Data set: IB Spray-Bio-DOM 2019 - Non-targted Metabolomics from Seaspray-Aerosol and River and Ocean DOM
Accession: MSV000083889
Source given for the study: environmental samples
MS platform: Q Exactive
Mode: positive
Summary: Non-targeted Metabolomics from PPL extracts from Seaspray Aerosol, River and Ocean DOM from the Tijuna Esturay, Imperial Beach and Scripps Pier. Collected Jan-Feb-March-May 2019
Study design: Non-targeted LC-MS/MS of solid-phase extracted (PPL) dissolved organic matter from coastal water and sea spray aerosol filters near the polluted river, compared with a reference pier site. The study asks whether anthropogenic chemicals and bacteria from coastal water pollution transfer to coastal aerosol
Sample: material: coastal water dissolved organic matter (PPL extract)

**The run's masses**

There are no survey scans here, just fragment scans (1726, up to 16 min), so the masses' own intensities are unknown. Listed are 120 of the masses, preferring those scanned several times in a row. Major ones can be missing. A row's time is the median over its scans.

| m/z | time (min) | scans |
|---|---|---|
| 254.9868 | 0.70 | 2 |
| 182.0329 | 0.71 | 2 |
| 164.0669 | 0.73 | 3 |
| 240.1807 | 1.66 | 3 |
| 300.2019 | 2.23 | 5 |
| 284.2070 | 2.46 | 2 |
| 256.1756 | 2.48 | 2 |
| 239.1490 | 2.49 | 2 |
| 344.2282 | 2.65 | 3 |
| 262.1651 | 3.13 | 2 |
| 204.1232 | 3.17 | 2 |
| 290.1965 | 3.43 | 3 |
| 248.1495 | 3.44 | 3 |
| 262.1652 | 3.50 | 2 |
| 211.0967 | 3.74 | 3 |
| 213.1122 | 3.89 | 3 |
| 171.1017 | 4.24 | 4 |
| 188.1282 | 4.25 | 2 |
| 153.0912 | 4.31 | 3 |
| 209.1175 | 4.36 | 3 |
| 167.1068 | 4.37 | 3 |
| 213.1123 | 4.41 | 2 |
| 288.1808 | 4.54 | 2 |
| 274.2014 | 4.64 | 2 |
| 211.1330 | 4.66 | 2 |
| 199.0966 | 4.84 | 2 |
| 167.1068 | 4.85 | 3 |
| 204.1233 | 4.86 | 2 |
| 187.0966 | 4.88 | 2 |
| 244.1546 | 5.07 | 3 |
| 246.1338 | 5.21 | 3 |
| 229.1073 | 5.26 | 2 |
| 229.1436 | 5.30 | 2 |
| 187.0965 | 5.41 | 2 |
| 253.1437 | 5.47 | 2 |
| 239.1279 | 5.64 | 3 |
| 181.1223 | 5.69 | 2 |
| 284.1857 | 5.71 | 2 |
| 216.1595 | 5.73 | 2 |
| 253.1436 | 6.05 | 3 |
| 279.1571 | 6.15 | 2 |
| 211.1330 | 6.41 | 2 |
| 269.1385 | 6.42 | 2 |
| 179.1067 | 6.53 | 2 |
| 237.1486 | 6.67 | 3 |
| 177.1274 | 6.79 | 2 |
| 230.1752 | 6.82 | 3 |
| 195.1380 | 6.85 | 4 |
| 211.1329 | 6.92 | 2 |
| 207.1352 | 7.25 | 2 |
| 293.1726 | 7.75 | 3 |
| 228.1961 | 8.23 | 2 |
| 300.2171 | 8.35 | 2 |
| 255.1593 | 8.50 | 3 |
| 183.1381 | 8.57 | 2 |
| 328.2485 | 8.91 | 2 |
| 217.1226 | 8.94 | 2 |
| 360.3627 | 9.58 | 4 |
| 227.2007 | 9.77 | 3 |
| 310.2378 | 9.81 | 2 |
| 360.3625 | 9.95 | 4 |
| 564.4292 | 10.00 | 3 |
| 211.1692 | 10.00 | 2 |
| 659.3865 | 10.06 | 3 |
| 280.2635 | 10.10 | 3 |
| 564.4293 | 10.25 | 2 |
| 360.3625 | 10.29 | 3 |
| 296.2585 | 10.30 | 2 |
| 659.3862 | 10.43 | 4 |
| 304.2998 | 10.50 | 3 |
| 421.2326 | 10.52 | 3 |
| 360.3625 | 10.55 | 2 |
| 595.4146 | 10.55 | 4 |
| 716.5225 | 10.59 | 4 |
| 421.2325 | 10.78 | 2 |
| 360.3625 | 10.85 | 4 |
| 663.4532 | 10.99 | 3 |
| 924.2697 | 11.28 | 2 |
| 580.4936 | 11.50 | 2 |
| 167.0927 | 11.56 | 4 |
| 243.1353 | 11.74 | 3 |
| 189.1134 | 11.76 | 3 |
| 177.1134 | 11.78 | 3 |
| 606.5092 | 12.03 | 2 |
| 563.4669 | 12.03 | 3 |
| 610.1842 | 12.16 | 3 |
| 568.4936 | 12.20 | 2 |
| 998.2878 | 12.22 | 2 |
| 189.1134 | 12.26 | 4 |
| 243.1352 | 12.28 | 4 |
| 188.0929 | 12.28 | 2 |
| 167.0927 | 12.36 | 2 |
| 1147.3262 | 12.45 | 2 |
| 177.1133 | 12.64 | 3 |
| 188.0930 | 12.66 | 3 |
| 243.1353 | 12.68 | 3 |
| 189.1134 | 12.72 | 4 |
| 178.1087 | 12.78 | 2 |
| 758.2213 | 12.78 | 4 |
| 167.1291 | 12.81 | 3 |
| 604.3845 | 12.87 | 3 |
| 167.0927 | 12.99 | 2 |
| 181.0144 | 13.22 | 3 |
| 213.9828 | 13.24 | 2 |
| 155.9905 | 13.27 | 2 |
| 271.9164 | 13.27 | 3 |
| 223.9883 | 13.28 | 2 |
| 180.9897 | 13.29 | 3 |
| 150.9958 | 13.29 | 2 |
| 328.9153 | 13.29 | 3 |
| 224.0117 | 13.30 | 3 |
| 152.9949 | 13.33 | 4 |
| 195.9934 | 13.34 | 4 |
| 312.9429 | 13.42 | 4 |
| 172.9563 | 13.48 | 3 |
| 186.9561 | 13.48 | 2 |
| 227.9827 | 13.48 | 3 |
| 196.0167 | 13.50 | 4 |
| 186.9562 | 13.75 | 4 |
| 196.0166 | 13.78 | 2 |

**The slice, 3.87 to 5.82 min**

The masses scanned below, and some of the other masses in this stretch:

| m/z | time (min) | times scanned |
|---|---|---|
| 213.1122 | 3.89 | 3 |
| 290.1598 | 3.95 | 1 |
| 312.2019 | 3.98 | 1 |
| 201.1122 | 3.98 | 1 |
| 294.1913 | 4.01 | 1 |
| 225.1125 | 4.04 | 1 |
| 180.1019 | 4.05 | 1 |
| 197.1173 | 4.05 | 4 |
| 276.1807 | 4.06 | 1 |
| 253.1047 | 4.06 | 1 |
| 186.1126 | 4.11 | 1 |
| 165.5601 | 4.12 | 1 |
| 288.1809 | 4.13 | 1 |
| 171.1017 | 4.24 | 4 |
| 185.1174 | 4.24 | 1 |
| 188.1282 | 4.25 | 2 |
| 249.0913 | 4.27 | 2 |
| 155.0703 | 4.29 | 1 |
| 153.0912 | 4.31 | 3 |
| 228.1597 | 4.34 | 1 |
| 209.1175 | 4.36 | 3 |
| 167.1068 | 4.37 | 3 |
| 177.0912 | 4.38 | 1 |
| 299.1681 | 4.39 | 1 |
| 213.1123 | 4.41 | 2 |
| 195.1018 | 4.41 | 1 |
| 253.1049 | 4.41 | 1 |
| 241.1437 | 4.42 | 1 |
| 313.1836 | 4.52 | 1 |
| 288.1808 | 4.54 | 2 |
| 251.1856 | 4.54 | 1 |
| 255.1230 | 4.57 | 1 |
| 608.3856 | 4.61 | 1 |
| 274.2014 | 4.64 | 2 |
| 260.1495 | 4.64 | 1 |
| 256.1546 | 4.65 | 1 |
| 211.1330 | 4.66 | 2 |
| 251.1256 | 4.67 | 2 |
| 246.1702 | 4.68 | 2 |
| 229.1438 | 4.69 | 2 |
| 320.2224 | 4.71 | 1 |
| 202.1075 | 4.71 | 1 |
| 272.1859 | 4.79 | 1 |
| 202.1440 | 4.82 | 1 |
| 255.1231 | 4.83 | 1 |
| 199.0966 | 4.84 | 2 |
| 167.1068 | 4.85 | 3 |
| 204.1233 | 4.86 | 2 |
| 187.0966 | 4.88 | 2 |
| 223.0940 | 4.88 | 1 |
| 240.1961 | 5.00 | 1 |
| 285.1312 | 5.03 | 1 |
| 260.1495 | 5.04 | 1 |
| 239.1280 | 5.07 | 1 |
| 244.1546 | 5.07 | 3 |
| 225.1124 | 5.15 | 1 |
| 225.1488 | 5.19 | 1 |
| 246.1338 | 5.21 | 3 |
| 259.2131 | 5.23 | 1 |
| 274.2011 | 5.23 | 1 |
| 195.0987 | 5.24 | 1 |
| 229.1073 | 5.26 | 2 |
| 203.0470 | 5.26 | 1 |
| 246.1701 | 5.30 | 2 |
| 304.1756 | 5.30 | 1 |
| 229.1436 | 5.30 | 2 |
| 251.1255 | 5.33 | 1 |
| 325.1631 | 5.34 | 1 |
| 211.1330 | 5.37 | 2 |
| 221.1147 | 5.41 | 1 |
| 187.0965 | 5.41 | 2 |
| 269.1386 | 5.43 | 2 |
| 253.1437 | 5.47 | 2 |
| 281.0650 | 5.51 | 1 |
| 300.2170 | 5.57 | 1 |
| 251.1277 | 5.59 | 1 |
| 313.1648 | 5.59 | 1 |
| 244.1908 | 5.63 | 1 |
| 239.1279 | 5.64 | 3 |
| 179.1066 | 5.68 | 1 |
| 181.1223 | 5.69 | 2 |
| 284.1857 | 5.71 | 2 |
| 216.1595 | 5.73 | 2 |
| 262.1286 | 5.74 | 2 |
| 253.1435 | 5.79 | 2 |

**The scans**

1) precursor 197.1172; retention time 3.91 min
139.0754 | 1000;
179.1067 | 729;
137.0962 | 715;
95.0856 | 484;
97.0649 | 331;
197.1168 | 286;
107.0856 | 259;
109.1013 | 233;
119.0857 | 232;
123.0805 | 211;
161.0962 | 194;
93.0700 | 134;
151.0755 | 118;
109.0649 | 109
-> Level 3: related to the [M+H-H2O]+ ion of 5-(6-Methyl-6-hydroxyheptyl)furan-2(5H)-one, CC(C)(O)CCCCCC1C=CC(=O)O1, with +O -CH2 (+1.9793 Da). 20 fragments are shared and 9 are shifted. Ion formula C11H17O3+. The scaffold is a hypothesis.
Assigned peaks: 93.0700 C7H9+; 95.0856 C7H11+; 97.0649 C6H9O+; 107.0856 C8H11+; 109.0649 C7H9O+; 109.1013 C8H13+; 119.0857 C9H11+; 123.0805 C8H11O+; 137.0962 C9H13O+; 139.0754 C8H11O2+; 151.0755 C9H11O2+; 161.0962 C11H13O+; 179.1067 C11H15O2+; 197.1168 precursor

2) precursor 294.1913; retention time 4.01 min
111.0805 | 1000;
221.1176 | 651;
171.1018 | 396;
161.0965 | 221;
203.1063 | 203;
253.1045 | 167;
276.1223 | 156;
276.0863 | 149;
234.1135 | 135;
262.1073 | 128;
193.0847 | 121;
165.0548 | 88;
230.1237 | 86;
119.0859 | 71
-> The ion is C13H28NO6+. This ion alone may not settle the call.

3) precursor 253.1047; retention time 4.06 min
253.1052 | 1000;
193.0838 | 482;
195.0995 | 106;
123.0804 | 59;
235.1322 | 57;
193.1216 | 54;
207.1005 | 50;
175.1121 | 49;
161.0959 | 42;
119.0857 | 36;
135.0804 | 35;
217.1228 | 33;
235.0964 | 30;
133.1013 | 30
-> C11H18NaO5+; most likely C11H18O5 as [M+Na]+. No structure assigned. Estimated probability 0.81.
Assigned peaks: 119.0857 C9H11+; 123.0804 C8H11O+; 133.1013 C10H13+; 135.0804 C9H11O+; 161.0959 C11H13O+; 193.0838 C9H14NaO3+; 195.0995 C9H16NaO3+; 253.1052 precursor

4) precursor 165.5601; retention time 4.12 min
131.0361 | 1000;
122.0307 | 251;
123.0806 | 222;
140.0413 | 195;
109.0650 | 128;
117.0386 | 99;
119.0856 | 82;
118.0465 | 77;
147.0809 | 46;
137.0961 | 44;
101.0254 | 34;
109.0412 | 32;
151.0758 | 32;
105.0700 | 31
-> No formula scored well. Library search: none.

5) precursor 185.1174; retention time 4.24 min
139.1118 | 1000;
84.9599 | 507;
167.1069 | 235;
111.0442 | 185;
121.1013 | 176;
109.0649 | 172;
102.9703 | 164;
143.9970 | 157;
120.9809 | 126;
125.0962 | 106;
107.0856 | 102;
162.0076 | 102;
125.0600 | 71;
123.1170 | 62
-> C10H17O3+; most likely C10H16O3 as [M+H]+. No structure assigned. Estimated probability 0.73.
Assigned peaks: 107.0856 C8H11+; 109.0649 C7H9O+; 111.0442 C6H7O2+; 121.1013 C9H13+; 123.1170 C9H15+; 125.0600 C7H9O2+; 125.0962 C8H13O+; 139.1118 C9H15O+; 167.1069 C10H15O2+

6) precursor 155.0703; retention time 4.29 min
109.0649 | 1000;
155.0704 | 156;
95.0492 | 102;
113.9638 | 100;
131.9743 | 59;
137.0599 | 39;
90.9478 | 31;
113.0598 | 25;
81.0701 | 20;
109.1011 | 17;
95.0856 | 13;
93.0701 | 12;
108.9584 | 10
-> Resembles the [M+H]+ spectrum of Phenylacetic acid (O=C(O)Cc1ccccc1, m/z 137.0597); the precursor differs by +H2O. 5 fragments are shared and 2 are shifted. That gives C8H11O3+. Reads as water added: a hydrated form, or a less dehydrated ion of the same compound. The scaffold is a hypothesis.
Assigned peaks: 81.0701 C6H9+; 93.0701 C7H9+; 95.0492 C6H7O+; 109.0649 C7H9O+; 113.0598 C6H9O2+; 137.0599 C8H9O2+; 155.0704 precursor

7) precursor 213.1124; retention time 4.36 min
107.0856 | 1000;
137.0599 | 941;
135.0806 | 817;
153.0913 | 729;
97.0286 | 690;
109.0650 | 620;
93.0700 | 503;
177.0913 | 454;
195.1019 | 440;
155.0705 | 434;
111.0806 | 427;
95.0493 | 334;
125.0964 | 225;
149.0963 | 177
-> The ion is C11H17O4+. Estimated probability 0.99.
Assigned peaks: 93.0700 C7H9+; 95.0493 C6H7O+; 97.0286 C5H5O2+; 107.0856 C8H11+; 109.0650 C7H9O+; 111.0806 C7H11O+; 125.0964 C8H13O+; 135.0806 C9H11O+; 137.0599 C8H9O2+; 149.0963 C10H13O+; 153.0913 C9H13O2+; 155.0705 C8H11O3+; 177.0913 C11H13O2+; 195.1019 C11H15O3+

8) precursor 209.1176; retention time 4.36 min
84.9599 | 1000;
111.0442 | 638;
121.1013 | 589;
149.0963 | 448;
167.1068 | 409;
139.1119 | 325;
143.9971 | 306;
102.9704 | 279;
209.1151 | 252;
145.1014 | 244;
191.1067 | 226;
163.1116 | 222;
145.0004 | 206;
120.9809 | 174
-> The ion is C12H17O3+. Estimated probability 1.00.
Assigned peaks: 111.0442 C6H7O2+; 121.1013 C9H13+; 139.1119 C9H15O+; 145.1014 C11H13+; 149.0963 C10H13O+; 163.1116 C11H15O+; 167.1068 C10H15O2+; 191.1067 C12H15O2+; 209.1151 precursor

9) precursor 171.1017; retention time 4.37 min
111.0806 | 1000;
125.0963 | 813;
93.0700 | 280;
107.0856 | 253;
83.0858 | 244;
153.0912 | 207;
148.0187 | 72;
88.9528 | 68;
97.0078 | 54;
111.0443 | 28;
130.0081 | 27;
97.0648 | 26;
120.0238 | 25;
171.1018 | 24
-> Level 3: related to the [M+H]+ ion of 3-phenyllactic acid, O=C(O)C(O)Cc1ccccc1, with +H4 (+4.0313 Da). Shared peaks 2, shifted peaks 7. Likely C9H14O3, observed as [M+H]+. Most simply four more hydrogens, position undetermined. The formula is firmer than the structure.
Assigned peaks: 83.0858 C6H11+; 93.0700 C7H9+; 107.0856 C8H11+; 111.0806 C7H11O+; 125.0963 C8H13O+; 153.0912 C9H13O2+; 171.1018 precursor

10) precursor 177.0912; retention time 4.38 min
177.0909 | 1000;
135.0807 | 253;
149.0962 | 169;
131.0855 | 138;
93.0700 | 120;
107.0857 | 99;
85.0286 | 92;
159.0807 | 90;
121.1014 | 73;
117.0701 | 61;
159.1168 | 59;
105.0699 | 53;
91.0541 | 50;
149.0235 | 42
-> The ion is C11H13O2+. Estimated probability 1.00.
Assigned peaks: 85.0286 C4H5O2+; 91.0541 C7H7+; 93.0700 C7H9+; 105.0699 C8H9+; 107.0857 C8H11+; 117.0701 C9H9+; 121.1014 C9H13+; 131.0855 C10H11+; 135.0807 C9H11O+; 149.0962 C10H13O+; 159.0807 C11H11O+; 177.0909 precursor

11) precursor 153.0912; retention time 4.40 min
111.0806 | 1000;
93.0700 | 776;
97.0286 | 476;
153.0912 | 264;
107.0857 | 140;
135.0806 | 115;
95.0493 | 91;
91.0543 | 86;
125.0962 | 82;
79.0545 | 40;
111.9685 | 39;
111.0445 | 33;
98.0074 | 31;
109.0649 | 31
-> Comes out with scan 9, and together they fit one molecule, C9H14O3, as [M+H]+ there and [M+H-H2O]+ here. That would make the ion C9H13O2+.
Assigned peaks: 79.0545 C6H7+; 91.0543 C7H7+; 93.0700 C7H9+; 95.0493 C6H7O+; 97.0286 C5H5O2+; 107.0857 C8H11+; 111.0806 C7H11O+; 125.0962 C8H13O+; 135.0806 C9H11O+; 153.0912 precursor

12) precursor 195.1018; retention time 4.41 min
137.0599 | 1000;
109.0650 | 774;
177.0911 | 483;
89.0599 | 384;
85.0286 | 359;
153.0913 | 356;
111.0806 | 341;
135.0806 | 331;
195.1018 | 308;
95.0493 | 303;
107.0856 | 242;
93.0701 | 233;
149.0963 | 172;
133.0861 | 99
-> The ion is C11H15O3+. Estimated probability 1.00.
Assigned peaks: 85.0286 C4H5O2+; 93.0701 C7H9+; 95.0493 C6H7O+; 107.0856 C8H11+; 109.0650 C7H9O+; 111.0806 C7H11O+; 135.0806 C9H11O+; 137.0599 C8H9O2+; 149.0963 C10H13O+; 153.0913 C9H13O2+; 177.0911 C11H13O2+; 195.1018 precursor

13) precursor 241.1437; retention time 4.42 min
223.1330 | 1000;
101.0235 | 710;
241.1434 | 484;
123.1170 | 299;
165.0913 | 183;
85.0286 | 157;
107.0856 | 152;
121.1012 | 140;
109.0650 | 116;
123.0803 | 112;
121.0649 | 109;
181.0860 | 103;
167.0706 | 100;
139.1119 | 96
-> C13H21O4+; most likely C13H20O4 as [M+H]+. No structure assigned. Estimated probability 0.95.
Assigned peaks: 85.0286 C4H5O2+; 101.0235 C4H5O3+; 107.0856 C8H11+; 109.0650 C7H9O+; 121.0649 C8H9O+; 121.1012 C9H13+; 123.0803 C8H11O+; 123.1170 C9H15+; 139.1119 C9H15O+; 165.0913 C10H13O2+; 167.0706 C9H11O3+; 181.0860 C10H13O3+; 223.1330 C13H19O3+; 241.1434 precursor

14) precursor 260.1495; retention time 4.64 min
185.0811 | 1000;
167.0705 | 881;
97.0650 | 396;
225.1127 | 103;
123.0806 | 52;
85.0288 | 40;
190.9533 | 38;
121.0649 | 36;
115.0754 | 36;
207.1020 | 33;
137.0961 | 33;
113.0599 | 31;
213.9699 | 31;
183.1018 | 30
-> The ion is C12H22NO5+. Estimated probability 1.00.
Assigned peaks: 97.0650 C6H9O+; 123.0806 C8H11O+; 167.0705 C9H11O3+; 185.0811 C9H13O4+; 225.1127 C12H17O4+

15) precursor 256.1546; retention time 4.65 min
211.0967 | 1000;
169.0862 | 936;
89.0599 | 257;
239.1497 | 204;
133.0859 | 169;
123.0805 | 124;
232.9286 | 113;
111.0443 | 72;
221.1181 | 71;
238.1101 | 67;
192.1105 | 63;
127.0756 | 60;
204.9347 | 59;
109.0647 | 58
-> Tentative composition C13H22NO4+. Estimated probability 0.51.
Assigned peaks: 89.0599 C4H9O2+; 109.0647 C7H9O+; 111.0443 C6H7O2+; 123.0805 C8H11O+; 127.0756 C7H11O2+; 133.0859 C6H13O3+; 169.0862 C9H13O3+; 211.0967 C11H15O4+; 221.1181 C13H17O3+

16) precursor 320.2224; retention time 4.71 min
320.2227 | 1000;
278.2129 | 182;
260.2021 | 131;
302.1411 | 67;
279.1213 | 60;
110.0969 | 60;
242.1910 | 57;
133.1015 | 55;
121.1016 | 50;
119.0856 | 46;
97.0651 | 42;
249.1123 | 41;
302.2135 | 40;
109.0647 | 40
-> The ion is C19H30NO3+. Estimated probability 0.92.
Assigned peaks: 97.0651 C6H9O+; 109.0647 C7H9O+; 110.0969 C7H12N+; 119.0856 C9H11+; 121.1016 C9H13+; 133.1015 C10H13+; 242.1910 C17H24N+; 260.2021 C17H26NO+; 320.2227 precursor

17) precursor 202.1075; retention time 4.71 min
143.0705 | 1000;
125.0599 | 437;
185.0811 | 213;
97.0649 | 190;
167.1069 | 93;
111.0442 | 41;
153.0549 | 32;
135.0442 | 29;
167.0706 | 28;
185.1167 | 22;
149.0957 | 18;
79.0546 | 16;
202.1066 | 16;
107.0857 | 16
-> The ion is C9H16NO4+. Estimated probability 1.00.
Assigned peaks: 97.0649 C6H9O+; 111.0442 C6H7O2+; 125.0599 C7H9O2+; 143.0705 C7H11O3+; 185.0811 C9H13O4+; 202.1066 precursor

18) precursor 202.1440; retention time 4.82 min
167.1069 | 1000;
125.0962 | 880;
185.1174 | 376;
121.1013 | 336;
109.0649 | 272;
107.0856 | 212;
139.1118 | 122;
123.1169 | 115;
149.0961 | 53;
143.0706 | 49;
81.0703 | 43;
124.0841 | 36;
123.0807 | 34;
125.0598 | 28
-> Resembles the [M+NH4]+ spectrum of gamma-Octanolactone (CCCCC1CCC(=O)O1, m/z 160.1332); the precursor differs by +C2H2O. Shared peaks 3, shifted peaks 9. That gives C10H16O3 ([M+NH4]+). The formula is firmer than the structure.
Assigned peaks: 81.0703 C6H9+; 107.0856 C8H11+; 109.0649 C7H9O+; 123.0807 C8H11O+; 125.0598 C7H9O2+; 125.0962 C8H13O+; 139.1118 C9H15O+; 149.0961 C10H13O+; 167.1069 C10H15O2+; 185.1174 C10H17O3+

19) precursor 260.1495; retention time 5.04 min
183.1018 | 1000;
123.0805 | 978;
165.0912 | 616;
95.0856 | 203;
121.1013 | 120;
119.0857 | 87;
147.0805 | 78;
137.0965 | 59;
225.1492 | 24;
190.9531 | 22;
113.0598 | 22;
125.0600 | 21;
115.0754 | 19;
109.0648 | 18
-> C12H22NO5+; most likely C12H18O5 as [M+NH4]+. No structure assigned. Estimated probability 0.95.
Ranked candidates for C12H18O5 [M+NH4]+: [(5R,10S)-10-methyl-2,7-dioxooxecan-5-yl] acetate, CC(=O)OC1CCC(=O)OC(C)CCC(=O)C1 (0.13); something else (0.87)
Assigned peaks: 95.0856 C7H11+; 119.0857 C9H11+; 121.1013 C9H13+; 123.0805 C8H11O+; 137.0965 C9H13O+; 147.0805 C10H11O+; 165.0912 C10H13O2+; 183.1018 C10H15O3+

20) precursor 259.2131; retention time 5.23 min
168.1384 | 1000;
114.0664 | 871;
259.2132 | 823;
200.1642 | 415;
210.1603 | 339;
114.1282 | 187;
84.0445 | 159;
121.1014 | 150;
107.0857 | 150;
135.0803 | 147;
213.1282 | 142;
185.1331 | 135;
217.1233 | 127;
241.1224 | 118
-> Tentative composition C12H27N4O2+. Estimated probability 0.75.
Assigned peaks: 84.0445 C4H6NO+; 107.0857 C8H11+; 114.0664 C4H8N3O+; 114.1282 C7H16N+; 121.1014 C9H13+; 135.0803 C9H11O+; 168.1384 C10H18NO+; 200.1642 C11H22NO2+; 210.1603 C11H20N3O+; 259.2132 precursor

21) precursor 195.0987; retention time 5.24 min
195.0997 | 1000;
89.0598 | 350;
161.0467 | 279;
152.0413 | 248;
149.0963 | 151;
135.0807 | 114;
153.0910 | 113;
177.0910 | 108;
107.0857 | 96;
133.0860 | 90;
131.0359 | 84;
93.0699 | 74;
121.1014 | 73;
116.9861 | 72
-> Tentative composition C9H16NaO3+. The call may need more than this one scan.

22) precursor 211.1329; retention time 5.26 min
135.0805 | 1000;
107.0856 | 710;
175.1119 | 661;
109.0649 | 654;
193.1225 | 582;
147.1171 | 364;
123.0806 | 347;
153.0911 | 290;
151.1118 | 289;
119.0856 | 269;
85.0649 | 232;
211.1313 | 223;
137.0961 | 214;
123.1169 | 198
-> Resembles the [M+H-H2O]+ spectrum of 2-(6-hydroxy-6-methyloctyl)-2H-furan-5-one (CCC(C)(O)CCCCCC1C=CC(=O)O1, m/z 209.1536); the precursor differs by +O -CH2. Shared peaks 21, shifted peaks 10. That gives C12H19O3+. The scaffold is a hypothesis.
Assigned peaks: 85.0649 C5H9O+; 107.0856 C8H11+; 109.0649 C7H9O+; 119.0856 C9H11+; 123.0806 C8H11O+; 123.1169 C9H15+; 135.0805 C9H11O+; 137.0961 C9H13O+; 147.1171 C11H15+; 151.1118 C10H15O+; 153.0911 C9H13O2+; 175.1119 C12H15O+; 193.1225 C12H17O2+; 211.1313 precursor

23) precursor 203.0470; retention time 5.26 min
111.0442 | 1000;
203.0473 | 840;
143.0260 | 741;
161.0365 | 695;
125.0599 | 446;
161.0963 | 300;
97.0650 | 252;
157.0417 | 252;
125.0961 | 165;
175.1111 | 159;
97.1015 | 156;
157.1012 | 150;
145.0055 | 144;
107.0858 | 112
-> Neutral losses: C2H2O to 161.0365, CH2O2 to 157.0417, C2H4O2 to 143.0260. Formula candidates: C8H12O4P+ 0.60; C9H12ClO3+ 0.35. Top candidate: [M+H]+ of C8H11O4P. Assuming C8H12O4P+: peaks explained: 161.0365 C6H10O3P+, 145.0055 C5H6O3P+, 107.0858 C8H11+, 97.0650 C6H9O+. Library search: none.

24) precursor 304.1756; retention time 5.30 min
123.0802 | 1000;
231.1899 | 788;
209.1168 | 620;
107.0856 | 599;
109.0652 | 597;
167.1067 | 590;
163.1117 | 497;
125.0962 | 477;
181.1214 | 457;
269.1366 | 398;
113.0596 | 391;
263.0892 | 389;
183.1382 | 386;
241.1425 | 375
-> Tentative composition C14H26NO6+. Estimated probability 0.82.
Ranked candidates for C14H22O6 [M+NH4]+: CCC(C)(C(=O)CC1C(=O)OC(C)(O)C1C)C(=O)OC (0.14); Botcinin H, CC(=O)OC1C(C)C(=O)OC2C(C)C(O)C(C)OC12C (0.05); something else (0.81)
Assigned peaks: 107.0856 C8H11+; 109.0652 C7H9O+; 113.0596 C6H9O2+; 123.0802 C8H11O+; 125.0962 C8H13O+; 163.1117 C11H15O+; 167.1067 C10H15O2+; 183.1382 C11H19O2+; 209.1168 C12H17O3+

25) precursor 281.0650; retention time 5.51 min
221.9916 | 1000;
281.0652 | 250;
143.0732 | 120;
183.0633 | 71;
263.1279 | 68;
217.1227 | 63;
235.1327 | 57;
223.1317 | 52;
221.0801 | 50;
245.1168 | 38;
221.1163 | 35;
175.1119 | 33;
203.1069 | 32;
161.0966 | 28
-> The ion is C13H18BrN2+. Estimated probability 0.99.
Ranked candidates for C13H18BrN2 [M]+: 2-(5-bromo-1H-indol-3-yl)ethyl-trimethylazanium, C[N+](C)(C)CCc1c[nH]c2ccc(Br)cc12 (0.07); C[N+](C)(C)CCc1c[nH]c2cc(Br)ccc12 (in silico) (0.06); something else (0.87)
Assigned peaks: 143.0732 C10H9N+•; 221.9916 C10H9BrN+; 281.0652 precursor

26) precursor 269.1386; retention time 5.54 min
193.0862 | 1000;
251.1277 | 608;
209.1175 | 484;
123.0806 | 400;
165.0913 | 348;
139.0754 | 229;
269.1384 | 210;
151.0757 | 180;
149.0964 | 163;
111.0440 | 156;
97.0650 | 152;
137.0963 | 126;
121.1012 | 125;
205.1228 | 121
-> The ion is C14H21O5+. Estimated probability 0.99.
Assigned peaks: 97.0650 C6H9O+; 111.0440 C6H7O2+; 121.1012 C9H13+; 123.0806 C8H11O+; 137.0963 C9H13O+; 139.0754 C8H11O2+; 149.0964 C10H13O+; 151.0757 C9H11O2+; 165.0913 C10H13O2+; 193.0862 C11H13O3+; 205.1228 C13H17O2+; 209.1175 C12H17O3+; 251.1277 C14H19O4+; 269.1384 precursor

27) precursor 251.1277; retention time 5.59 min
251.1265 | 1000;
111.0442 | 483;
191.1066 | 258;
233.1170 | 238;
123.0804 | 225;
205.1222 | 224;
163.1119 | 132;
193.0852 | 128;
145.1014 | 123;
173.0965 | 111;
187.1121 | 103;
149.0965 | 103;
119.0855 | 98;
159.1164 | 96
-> The ion is C14H19O4+. Estimated probability 1.00.
Assigned peaks: 111.0442 C6H7O2+; 119.0855 C9H11+; 123.0804 C8H11O+; 145.1014 C11H13+; 149.0965 C10H13O+; 159.1164 C12H15+; 163.1119 C11H15O+; 173.0965 C12H13O+; 187.1121 C13H15O+; 191.1066 C12H15O2+; 193.0852 C11H13O3+; 205.1222 C13H17O2+; 233.1170 C14H17O3+; 251.1265 precursor

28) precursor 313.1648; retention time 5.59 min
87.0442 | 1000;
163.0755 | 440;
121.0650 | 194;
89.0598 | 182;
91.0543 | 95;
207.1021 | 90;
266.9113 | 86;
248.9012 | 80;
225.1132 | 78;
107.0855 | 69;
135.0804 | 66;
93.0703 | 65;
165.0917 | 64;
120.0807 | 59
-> C16H25O6+; most likely C16H24O6 as [M+H]+. No structure assigned. Estimated probability 0.75.
Assigned peaks: 87.0442 C4H7O2+; 89.0598 C4H9O2+; 91.0543 C7H7+; 93.0703 C7H9+; 107.0855 C8H11+; 121.0650 C8H9O+; 135.0804 C9H11O+; 163.0755 C10H11O2+; 165.0917 C10H13O2+; 207.1021 C12H15O3+; 225.1132 C12H17O4+

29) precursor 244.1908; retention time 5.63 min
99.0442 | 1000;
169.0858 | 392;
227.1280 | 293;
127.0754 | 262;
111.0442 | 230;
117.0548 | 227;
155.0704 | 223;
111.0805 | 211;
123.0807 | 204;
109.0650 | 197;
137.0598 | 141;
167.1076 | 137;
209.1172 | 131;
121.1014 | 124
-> The ion is C13H26NO3+. Estimated probability 0.91.
Assigned peaks: 99.0442 C5H7O2+; 109.0650 C7H9O+; 111.0442 C6H7O2+; 111.0805 C7H11O+; 117.0548 C5H9O3+; 121.1014 C9H13+; 123.0807 C8H11O+; 127.0754 C7H11O2+; 167.1076 C10H15O2+

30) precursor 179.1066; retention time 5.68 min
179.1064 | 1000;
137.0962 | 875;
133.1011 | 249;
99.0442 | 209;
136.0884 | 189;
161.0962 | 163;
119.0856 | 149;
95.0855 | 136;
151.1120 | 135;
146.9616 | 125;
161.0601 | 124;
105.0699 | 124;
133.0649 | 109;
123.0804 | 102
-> The ion is C11H15O2+. Estimated probability 1.00.
Assigned peaks: 95.0855 C7H11+; 99.0442 C5H7O2+; 105.0699 C8H9+; 119.0856 C9H11+; 123.0804 C8H11O+; 133.0649 C9H9O+; 133.1011 C10H13+; 136.0884 C9H12O+•; 137.0962 C9H13O+; 151.1120 C10H15O+; 161.0962 C11H13O+; 179.1064 precursor

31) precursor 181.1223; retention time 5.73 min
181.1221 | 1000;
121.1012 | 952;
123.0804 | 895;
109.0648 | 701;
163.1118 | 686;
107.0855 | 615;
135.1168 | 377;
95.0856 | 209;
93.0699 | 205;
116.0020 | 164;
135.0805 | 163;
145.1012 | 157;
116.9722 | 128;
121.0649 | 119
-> The ion is C11H17O2+. Possibly formed in the source. Estimated probability 1.00.
Assigned peaks: 93.0699 C7H9+; 95.0856 C7H11+; 107.0855 C8H11+; 109.0648 C7H9O+; 121.0649 C8H9O+; 121.1012 C9H13+; 123.0804 C8H11O+; 135.0805 C9H11O+; 135.1168 C10H15+; 145.1012 C11H13+; 163.1118 C11H15O+; 181.1221 precursor

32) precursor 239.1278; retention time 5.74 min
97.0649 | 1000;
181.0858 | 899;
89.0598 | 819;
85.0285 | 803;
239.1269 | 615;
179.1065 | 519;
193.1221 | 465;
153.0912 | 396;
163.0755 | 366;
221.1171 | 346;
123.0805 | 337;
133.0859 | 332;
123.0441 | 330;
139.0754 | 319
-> The ion is C13H19O4+. Estimated probability 0.99.
Assigned peaks: 85.0285 C4H5O2+; 89.0598 C4H9O2+; 97.0649 C6H9O+; 123.0441 C7H7O2+; 123.0805 C8H11O+; 133.0859 C6H13O3+; 139.0754 C8H11O2+; 153.0912 C9H13O2+; 163.0755 C10H11O2+; 179.1065 C11H15O2+; 181.0858 C10H13O3+; 193.1221 C12H17O2+; 221.1171 C13H17O3+; 239.1269 precursor

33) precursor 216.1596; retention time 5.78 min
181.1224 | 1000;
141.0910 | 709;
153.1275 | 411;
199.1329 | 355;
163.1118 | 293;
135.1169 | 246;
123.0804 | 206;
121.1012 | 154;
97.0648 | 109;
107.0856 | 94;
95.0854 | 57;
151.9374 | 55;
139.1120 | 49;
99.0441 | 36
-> C11H22NO3+; most likely C11H18O3 as [M+NH4]+. No structure assigned. Estimated probability 0.93.
Ranked candidates for C11H18O3 [M+NH4]+: 5-(6-oxoheptyl)oxolan-2-one, CC(=O)CCCCCC1CCC(=O)O1 (0.30); undecane-2,5,10-trione, CC(=O)CCCCC(=O)CCC(C)=O (0.12); CC(=O)CCCCC1OC(=O)CC1C (in silico) (0.04); something else (0.54)
Assigned peaks: 95.0854 C7H11+; 97.0648 C6H9O+; 107.0856 C8H11+; 121.1012 C9H13+; 123.0804 C8H11O+; 135.1169 C10H15+; 139.1120 C9H15O+; 141.0910 C8H13O2+; 153.1275 C10H17O+; 163.1118 C11H15O+; 181.1224 C11H17O2+; 199.1329 C11H19O3+

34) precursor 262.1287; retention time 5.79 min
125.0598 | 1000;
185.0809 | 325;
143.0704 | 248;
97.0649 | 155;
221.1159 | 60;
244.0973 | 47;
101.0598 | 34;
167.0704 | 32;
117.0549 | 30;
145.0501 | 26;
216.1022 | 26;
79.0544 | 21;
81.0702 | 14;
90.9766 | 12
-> C11H20NO6+; most likely C11H16O6 as [M+NH4]+. No structure assigned. Estimated probability 0.94.
Assigned peaks: 97.0649 C6H9O+; 125.0598 C7H9O2+; 143.0704 C7H11O3+; 185.0809 C9H13O4+

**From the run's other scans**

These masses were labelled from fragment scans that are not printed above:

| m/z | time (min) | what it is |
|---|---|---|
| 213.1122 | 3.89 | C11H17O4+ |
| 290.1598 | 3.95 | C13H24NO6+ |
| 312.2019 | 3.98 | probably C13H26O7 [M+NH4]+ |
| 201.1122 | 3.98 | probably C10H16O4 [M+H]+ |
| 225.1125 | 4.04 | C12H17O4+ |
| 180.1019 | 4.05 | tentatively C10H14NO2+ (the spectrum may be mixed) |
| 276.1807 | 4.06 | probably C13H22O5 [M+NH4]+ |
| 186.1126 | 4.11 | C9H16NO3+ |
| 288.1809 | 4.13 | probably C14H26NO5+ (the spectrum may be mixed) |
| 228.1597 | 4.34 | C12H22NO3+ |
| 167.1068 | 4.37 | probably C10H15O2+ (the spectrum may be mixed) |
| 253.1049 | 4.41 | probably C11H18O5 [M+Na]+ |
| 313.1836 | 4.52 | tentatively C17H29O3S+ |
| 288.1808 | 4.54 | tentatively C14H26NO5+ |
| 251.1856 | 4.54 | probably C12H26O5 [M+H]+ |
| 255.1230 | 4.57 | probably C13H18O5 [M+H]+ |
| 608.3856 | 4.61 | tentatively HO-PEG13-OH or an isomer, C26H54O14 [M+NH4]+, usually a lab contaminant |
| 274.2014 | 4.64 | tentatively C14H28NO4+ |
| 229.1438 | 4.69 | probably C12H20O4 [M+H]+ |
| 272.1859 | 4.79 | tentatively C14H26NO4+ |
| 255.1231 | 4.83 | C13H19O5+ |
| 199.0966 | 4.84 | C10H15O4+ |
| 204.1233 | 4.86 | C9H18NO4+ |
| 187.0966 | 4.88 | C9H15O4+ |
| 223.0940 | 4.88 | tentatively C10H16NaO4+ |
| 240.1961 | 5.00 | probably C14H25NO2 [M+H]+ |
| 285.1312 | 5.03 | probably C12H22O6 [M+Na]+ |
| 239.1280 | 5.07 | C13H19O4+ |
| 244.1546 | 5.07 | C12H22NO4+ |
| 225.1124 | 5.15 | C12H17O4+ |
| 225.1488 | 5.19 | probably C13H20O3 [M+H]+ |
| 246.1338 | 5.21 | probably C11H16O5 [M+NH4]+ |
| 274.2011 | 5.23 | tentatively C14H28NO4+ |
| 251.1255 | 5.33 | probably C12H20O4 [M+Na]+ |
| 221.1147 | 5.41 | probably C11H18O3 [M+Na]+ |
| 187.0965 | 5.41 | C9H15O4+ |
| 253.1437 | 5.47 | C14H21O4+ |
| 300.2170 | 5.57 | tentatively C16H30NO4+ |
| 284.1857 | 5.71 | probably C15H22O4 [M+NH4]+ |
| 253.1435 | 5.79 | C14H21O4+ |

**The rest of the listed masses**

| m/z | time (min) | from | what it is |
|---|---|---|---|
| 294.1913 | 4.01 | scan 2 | probably C13H28NO6+ |
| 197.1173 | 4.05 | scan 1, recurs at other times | C11H17O3+ (perhaps background, or a peak's tail) |
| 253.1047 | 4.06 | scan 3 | probably C11H18O5 [M+Na]+ |
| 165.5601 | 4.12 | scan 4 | not assigned |
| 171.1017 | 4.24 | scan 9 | probably C9H14O3 [M+H]+ |
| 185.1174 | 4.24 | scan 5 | probably C10H16O3 [M+H]+ |
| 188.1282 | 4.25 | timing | probably [M+NH4]+ of the molecule that gives 171.1017 (C9H14O3) |
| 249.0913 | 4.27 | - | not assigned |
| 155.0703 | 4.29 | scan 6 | C8H11O3+ |
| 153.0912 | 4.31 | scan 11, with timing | probably [M+H-H2O]+ of the molecule that gives 171.1017 (C9H14O3) |
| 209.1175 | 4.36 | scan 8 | C12H17O3+ |
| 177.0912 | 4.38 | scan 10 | C11H13O2+ |
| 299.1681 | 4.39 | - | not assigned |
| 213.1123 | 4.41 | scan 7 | C11H17O4+ |
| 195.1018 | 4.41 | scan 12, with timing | probably [M+H-2H2O]+ of the molecule that gives 253.1049 (C11H18O5) |
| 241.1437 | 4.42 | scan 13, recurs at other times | probably C13H20O4 [M+H]+ (perhaps background, or a peak's tail) |
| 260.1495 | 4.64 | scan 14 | C12H22NO5+ |
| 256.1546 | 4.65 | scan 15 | tentatively C13H22NO4+ |
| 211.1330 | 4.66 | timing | probably [M+H-H2O]+ of the molecule that gives 229.1438 (C12H20O4) |
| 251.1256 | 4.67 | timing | probably [M+Na]+ of the molecule that gives 229.1438 (C12H20O4) |
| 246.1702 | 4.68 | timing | probably [M+NH4]+ of the molecule that gives 229.1438 (C12H20O4) |
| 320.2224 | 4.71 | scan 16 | C19H30NO3+ |
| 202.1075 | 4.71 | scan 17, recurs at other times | C9H16NO4+ (perhaps background, or a peak's tail) |
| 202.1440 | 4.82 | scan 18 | probably C10H16O3 [M+NH4]+ |
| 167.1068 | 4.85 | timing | probably [M+H-H2O]+ of the molecule that gives 202.1440 (C10H16O3) |
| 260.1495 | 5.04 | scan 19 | probably C12H18O5 [M+NH4]+ |
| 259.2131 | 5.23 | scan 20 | tentatively C12H27N4O2+ |
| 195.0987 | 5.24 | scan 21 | tentatively C9H16NaO3+ |
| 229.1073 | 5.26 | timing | probably [M+H]+ of the molecule that gives 246.1338 (C11H16O5) |
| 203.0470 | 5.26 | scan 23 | not assigned |
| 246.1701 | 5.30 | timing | probably [M+NH4]+ of the molecule that gives 251.1255 (C12H20O4) |
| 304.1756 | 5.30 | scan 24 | tentatively C14H26NO6+ |
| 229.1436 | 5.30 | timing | probably [M+H]+ of the molecule that gives 251.1255 (C12H20O4) |
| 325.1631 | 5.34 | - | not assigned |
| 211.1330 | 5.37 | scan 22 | C12H19O3+ |
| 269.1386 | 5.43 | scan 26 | C14H21O5+ |
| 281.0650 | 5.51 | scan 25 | C13H18BrN2+ |
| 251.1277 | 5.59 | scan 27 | C14H19O4+ |
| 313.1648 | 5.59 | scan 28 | probably C16H24O6 [M+H]+ |
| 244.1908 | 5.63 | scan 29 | C13H26NO3+ |
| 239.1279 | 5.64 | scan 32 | C13H19O4+ |
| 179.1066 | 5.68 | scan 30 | C11H15O2+ |
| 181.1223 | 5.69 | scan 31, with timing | probably [M+H-H2O]+ of the molecule that gives 216.1595 (C11H18O3) |
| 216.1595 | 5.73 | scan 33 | probably C11H18O3 [M+NH4]+ |
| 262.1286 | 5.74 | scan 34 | probably C11H16O6 [M+NH4]+ |

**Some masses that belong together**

- At 4.24 min, 3 masses probably come from one molecule, C9H14O3: 171.1017 [M+H]+, 188.1282 [M+NH4]+ and 153.0912 [M+H-H2O]+.
- At 4.41 min, 2 masses probably come from one molecule, C11H18O5: 253.1049 [M+Na]+ and 195.1018 [M+H-2H2O]+.
- At 4.69 min, 4 masses probably come from one molecule, C12H20O4: 229.1438 [M+H]+, 251.1256 [M+Na]+, 246.1702 [M+NH4]+ and 211.1330 [M+H-H2O]+.
- At 4.82 min, 2 masses probably come from one molecule, C10H16O3: 202.1440 [M+NH4]+ and 167.1068 [M+H-H2O]+.
- At 5.21 min, 2 masses probably come from one molecule, C11H16O5: 246.1338 [M+NH4]+ and 229.1073 [M+H]+.
- At 5.33 min, 3 masses probably come from one molecule, C12H20O4: 251.1255 [M+Na]+, 229.1436 [M+H]+ and 246.1701 [M+NH4]+.
- At 5.73 min, 2 masses probably come from one molecule, C11H18O3: 216.1595 [M+NH4]+ and 181.1223 [M+H-H2O]+.